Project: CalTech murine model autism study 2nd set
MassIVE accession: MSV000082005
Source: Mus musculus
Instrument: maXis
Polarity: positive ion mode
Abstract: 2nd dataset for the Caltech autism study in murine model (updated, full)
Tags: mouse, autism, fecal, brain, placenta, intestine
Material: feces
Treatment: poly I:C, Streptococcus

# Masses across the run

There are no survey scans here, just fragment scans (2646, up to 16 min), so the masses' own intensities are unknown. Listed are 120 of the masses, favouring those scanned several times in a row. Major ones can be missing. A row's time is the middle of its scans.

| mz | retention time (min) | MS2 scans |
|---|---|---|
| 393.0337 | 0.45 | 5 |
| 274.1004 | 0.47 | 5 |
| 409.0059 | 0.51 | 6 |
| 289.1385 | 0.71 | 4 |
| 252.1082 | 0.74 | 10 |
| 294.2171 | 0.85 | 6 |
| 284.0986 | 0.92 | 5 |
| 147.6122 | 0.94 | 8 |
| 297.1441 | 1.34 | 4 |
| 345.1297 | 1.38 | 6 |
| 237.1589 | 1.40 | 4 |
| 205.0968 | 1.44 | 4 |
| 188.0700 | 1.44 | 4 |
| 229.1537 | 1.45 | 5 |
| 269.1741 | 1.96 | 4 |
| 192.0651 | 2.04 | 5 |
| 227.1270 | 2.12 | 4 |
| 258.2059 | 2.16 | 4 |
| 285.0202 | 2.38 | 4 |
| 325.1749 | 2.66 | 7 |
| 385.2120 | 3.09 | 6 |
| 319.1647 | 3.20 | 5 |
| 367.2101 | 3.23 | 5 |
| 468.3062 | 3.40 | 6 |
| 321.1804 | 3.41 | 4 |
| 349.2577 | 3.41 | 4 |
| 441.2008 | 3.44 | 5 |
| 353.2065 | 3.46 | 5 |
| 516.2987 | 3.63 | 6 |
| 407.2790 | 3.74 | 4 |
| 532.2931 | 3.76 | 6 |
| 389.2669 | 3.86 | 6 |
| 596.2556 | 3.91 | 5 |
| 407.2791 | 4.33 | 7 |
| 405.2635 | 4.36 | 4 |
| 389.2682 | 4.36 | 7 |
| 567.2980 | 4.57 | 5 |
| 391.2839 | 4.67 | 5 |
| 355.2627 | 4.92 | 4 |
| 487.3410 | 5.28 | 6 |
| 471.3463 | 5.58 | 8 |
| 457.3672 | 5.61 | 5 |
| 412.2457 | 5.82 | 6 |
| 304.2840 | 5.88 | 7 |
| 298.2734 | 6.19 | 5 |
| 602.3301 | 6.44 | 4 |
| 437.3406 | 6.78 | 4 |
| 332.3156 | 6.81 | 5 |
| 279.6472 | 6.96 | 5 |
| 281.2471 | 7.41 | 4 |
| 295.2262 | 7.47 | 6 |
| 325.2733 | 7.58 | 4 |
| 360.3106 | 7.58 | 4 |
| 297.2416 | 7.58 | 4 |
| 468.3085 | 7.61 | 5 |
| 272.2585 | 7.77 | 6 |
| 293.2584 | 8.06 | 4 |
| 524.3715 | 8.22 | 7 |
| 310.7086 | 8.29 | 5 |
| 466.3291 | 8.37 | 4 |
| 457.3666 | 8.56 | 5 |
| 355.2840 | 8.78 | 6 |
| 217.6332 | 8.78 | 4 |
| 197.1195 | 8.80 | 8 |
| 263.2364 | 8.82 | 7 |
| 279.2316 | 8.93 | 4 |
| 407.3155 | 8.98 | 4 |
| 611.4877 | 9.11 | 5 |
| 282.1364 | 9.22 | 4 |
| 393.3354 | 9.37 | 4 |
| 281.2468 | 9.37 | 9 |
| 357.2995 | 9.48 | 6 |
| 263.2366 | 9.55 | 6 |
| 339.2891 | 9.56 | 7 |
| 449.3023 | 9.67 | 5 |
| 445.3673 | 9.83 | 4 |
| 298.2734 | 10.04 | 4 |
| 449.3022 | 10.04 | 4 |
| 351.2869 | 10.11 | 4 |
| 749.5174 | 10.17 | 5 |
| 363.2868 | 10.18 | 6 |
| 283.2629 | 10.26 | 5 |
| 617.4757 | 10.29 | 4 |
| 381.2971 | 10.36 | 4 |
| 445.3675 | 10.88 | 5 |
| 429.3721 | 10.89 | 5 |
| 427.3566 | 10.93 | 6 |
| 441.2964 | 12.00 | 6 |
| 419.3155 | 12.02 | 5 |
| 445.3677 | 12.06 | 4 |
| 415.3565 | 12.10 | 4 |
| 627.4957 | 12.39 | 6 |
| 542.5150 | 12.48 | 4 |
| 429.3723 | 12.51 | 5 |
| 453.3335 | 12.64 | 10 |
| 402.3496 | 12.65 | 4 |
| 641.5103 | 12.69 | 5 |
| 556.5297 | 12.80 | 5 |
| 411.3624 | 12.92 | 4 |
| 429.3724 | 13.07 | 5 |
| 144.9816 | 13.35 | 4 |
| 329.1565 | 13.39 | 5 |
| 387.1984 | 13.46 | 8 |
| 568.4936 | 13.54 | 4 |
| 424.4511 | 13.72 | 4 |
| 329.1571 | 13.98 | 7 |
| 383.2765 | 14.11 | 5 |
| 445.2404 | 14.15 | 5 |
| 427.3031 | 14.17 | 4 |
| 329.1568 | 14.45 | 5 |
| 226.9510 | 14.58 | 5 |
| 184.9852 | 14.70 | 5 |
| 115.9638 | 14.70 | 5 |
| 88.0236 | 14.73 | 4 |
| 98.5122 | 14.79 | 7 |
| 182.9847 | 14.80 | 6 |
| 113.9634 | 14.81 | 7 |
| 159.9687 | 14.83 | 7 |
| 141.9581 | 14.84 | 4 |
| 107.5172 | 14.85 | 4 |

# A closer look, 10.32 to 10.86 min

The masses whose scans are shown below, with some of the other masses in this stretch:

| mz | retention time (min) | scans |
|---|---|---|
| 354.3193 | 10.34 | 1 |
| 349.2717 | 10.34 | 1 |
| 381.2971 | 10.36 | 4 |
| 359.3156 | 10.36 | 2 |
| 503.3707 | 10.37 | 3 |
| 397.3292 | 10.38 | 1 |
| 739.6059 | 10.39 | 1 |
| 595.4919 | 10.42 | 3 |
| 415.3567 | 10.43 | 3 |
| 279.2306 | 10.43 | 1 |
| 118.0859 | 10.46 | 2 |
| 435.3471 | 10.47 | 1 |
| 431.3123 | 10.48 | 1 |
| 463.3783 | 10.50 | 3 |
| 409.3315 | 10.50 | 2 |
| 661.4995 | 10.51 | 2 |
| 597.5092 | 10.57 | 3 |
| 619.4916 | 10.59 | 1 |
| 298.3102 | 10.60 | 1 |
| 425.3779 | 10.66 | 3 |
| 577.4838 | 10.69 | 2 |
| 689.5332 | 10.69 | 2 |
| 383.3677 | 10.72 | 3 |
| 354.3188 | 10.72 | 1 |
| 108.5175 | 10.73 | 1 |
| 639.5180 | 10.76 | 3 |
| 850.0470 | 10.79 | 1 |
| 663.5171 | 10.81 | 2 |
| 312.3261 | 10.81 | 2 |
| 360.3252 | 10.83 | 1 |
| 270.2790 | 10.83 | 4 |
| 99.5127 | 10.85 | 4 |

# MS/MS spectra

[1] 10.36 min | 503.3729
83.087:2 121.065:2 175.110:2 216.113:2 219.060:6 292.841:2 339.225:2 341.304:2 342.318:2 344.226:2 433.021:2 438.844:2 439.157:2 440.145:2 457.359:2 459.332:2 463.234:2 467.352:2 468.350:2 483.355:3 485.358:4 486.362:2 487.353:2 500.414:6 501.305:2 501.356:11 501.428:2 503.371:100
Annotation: Tentative composition C31H51O5+.

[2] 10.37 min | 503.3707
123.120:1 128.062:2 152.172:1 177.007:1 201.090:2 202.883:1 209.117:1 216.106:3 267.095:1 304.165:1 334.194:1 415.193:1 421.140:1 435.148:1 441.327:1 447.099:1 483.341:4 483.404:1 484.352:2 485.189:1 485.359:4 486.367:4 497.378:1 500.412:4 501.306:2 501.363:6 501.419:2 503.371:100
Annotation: Tentative composition C31H51O5+. This scan alone may not settle the call.

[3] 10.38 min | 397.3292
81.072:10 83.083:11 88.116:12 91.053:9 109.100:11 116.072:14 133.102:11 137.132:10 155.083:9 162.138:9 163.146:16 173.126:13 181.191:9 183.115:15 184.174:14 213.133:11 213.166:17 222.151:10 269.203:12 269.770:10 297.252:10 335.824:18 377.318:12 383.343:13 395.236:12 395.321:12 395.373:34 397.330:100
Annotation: By mass alone: 137.132 C10H17+.

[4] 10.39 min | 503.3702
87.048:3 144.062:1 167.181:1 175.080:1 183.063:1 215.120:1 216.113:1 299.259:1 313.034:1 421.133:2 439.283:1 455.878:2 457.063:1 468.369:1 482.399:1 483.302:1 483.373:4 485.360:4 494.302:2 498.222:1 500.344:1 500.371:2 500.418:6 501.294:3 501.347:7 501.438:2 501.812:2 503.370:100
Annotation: Tentative composition C31H51O5+. This scan alone may not settle the call.

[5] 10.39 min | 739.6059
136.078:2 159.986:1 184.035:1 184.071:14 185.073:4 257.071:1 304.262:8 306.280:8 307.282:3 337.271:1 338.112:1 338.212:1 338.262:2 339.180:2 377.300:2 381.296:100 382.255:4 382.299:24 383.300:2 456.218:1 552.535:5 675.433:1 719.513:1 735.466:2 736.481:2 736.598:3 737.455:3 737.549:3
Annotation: Tentative composition C42H84NaO8+. This scan alone may not settle the call. Estimated probability 0.86.
Annotated peaks: 381.296: C21H42NaO4+

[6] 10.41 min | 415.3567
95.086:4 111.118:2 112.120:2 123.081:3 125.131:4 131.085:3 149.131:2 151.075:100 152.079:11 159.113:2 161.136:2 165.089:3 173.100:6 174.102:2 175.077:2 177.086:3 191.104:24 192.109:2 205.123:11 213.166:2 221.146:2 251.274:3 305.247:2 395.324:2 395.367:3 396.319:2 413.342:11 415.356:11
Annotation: Tentative composition C28H47O2+. This scan alone may not settle the call. Estimated probability 0.79.
Annotated peaks: 151.075: C9H11O2+ | 415.356: C28H47O2+ precursor
Ranked candidates for C28H46O2 [M+H]+: CC(C)=CCCC(C)CCCC(C)CCCC1(C)CCc2cc(O)c(C)c(C)c2O1, p=10% | CC(=CCCC1(C)CCc2cc(O)c(C)c(C)c2O1)CCCC(C)CCCC(C)C, p=9% | CC(=CCCC(C)CCCC1(C)CCc2cc(O)c(C)c(C)c2O1)CCCC(C)C, p=7% | CC(=CCCC(C)CCCC1(C)CCc2c(C)c(O)cc(C)c2O1)CCCC(C)C, p=6% | CC(C)=CCCC(C)CCCC(C)CCCC1(C)CCc2c(C)c(O)cc(C)c2O1, p=5% | none of these, p=63%

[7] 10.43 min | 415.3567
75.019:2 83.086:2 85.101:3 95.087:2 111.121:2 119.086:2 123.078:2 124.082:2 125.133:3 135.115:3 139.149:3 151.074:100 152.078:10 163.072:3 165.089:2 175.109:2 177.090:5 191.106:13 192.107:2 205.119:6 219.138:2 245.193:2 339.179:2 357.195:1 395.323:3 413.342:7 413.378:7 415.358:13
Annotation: Tentative composition C28H47O2+. Estimated probability 0.87. Class: Prenol lipids.
Annotated peaks: 151.074: C9H11O2+ | 177.090: C11H13O2+ | 191.106: C12H15O2+ | 415.358: C28H47O2+ precursor
Ranked candidates for C28H46O2 [M+H]+: CC(C)=CCCC(C)CCCC(C)CCCC1(C)CCc2cc(O)c(C)c(C)c2O1, p=28% | CC(C)=CCCC(C)CCCC(C)CCCC1(C)CCc2c(C)c(O)cc(C)c2O1, p=13% | none of these, p=59%

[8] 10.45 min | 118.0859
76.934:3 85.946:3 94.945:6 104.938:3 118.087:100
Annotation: Composition C5H12NO2+; not identified further.

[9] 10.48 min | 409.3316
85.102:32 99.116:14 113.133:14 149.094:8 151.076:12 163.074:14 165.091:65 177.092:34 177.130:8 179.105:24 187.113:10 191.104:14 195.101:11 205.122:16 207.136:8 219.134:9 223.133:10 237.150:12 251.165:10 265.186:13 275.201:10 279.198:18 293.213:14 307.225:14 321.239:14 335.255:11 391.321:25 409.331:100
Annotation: Tentative composition C25H45O4+. This scan alone may not settle the call.

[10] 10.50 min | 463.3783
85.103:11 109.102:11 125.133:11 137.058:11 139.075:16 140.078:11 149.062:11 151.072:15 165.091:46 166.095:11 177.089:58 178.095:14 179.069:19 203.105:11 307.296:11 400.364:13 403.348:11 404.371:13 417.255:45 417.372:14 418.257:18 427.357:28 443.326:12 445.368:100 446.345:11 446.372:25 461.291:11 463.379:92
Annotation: Composition C29H51O4+; not identified further.

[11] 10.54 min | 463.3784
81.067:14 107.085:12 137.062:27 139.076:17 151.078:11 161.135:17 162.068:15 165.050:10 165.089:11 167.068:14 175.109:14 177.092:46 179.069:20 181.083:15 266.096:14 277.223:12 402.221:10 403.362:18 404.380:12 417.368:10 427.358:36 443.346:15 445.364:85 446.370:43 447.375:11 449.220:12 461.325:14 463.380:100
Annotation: Tentative composition C29H51O4+.

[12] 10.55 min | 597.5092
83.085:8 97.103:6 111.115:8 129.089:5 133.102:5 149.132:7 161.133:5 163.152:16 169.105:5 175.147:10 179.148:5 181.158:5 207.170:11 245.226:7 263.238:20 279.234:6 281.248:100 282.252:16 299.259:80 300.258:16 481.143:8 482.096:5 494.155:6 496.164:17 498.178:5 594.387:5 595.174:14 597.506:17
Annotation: Tentative composition C36H69O6+.

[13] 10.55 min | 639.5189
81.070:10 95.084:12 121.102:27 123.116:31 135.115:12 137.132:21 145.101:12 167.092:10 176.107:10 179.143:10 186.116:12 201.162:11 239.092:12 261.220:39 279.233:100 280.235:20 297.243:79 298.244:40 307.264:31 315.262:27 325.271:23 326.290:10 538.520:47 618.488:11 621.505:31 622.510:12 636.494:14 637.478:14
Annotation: Tentative composition C38H71O7+. Estimated probability 0.63.
Annotated peaks: 81.070: C6H9+ | 121.102: C9H13+ | 123.116: C9H15+ | 137.132: C10H17+ | 145.101: C11H13+ | 167.092: C6H15O5+ | 179.143: C12H19O+ | 279.233: C18H31O2+ | 297.243: C18H33O3+ | 307.264: C20H35O2+ | 621.505: C38H69O6+

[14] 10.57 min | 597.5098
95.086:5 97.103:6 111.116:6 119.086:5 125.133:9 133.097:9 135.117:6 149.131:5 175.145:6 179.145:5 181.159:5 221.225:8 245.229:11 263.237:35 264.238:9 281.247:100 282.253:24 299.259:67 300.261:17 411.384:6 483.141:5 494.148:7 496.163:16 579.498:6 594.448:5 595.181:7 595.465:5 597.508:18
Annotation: Tentative composition C36H69O6+.

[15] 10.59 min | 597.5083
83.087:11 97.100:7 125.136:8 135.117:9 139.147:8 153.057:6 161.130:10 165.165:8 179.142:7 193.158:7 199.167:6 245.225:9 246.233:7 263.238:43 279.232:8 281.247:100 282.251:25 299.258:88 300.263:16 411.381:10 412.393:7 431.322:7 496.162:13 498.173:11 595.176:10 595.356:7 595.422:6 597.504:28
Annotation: Tentative composition C36H69O6+. Estimated probability 0.84.
Annotated peaks: 97.100: C7H13+ | 135.117: C10H15+ | 165.165: C12H21+ | 179.142: C12H19O+ | 193.158: C13H21O+ | 279.232: C18H31O2+ | 281.247: C18H33O2+ | 299.258: C18H35O3+ | 597.504: C36H69O6+ precursor

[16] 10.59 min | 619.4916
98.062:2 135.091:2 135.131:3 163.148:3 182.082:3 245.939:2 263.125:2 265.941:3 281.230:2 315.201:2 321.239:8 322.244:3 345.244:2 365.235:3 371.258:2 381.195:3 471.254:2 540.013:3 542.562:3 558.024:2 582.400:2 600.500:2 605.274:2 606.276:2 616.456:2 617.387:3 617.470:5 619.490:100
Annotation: Tentative composition C36H68NaO6+. This ion alone may not settle the call.

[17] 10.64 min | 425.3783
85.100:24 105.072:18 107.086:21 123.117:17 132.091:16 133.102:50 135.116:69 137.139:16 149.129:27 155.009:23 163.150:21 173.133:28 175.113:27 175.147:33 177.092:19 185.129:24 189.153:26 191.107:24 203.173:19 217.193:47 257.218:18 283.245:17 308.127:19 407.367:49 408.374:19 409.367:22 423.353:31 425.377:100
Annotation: Tentative composition C30H49O+. Much of the strong signal is not assigned to this ion.

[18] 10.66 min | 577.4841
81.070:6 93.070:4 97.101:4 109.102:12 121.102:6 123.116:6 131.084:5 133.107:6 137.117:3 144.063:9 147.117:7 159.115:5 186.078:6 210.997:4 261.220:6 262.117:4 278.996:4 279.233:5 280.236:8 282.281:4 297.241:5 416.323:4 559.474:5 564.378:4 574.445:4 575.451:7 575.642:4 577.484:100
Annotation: Tentative composition C36H65O5+. This scan alone may not settle the call.

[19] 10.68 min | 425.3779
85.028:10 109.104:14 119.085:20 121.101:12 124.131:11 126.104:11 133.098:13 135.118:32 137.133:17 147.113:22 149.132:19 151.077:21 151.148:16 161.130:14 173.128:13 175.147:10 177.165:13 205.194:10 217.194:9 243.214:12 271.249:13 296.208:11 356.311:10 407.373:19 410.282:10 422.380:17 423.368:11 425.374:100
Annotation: By mass alone: 173.128 C8H17N2O2+, 151.148 C11H19+, 149.132 C11H17+, 147.113 C6H15N2O2+, 121.101 C9H13+, 119.085 C9H11+.

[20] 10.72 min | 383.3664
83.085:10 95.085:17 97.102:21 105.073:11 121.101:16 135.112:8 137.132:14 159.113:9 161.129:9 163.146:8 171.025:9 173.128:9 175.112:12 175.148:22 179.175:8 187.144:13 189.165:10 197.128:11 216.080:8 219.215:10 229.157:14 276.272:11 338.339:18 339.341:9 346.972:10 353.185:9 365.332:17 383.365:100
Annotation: Tentative composition C28H47+. This scan alone may not settle the call.

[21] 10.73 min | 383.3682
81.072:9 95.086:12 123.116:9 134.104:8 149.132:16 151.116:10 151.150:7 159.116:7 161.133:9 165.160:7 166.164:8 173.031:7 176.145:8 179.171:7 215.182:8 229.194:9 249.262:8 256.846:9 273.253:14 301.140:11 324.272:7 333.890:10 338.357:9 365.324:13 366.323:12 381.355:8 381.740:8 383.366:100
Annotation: Tentative composition C28H47+. This scan alone may not settle the call.

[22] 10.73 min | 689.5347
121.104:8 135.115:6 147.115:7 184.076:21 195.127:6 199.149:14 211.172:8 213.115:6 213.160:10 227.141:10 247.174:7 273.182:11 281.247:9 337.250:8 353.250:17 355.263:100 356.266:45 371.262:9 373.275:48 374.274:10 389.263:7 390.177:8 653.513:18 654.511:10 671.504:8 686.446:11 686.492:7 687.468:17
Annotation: Tentative composition C42H73O7+. This scan alone may not settle the call.

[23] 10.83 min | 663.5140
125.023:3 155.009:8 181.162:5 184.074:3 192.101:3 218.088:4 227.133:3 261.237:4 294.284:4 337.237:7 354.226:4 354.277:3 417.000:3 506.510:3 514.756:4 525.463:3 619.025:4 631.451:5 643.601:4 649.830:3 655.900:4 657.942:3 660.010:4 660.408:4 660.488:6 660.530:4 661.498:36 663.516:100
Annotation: By mass alone: 125.023 C6H5O3+.

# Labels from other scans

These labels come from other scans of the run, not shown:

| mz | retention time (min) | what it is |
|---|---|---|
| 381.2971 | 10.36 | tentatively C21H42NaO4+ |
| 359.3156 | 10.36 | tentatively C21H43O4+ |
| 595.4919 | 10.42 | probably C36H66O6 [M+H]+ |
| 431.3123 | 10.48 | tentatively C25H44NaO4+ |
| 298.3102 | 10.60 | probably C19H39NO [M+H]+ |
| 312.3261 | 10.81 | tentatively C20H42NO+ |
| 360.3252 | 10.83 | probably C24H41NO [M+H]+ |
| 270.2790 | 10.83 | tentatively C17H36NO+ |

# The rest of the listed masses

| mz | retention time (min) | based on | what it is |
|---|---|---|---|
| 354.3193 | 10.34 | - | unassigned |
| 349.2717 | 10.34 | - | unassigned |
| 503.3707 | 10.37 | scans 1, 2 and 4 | tentatively C31H51O5+ |
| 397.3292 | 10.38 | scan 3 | unassigned |
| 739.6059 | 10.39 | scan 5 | tentatively C42H84NaO8+ |
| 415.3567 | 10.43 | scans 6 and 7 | tentatively C28H47O2+ |
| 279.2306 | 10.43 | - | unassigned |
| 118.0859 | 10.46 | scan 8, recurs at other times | probably C5H12NO2+ (perhaps background, or a peak's tail) |
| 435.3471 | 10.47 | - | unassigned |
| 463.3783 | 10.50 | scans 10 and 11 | probably C29H51O4+ |
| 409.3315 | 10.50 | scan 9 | tentatively C25H45O4+ |
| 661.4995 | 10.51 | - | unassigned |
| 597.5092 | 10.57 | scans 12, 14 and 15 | tentatively C36H69O6+ |
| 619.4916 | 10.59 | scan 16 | tentatively C36H68NaO6+ |
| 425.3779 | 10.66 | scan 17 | tentatively C30H49O+ (the spectrum may be mixed) |
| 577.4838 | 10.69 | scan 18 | tentatively C36H65O5+ |
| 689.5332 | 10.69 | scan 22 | tentatively C42H73O7+ |
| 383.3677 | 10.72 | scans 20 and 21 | tentatively C28H47+ |
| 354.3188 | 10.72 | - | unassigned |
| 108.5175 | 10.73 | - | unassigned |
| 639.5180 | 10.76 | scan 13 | tentatively C38H71O7+ |
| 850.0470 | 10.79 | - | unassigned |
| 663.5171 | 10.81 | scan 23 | unassigned |
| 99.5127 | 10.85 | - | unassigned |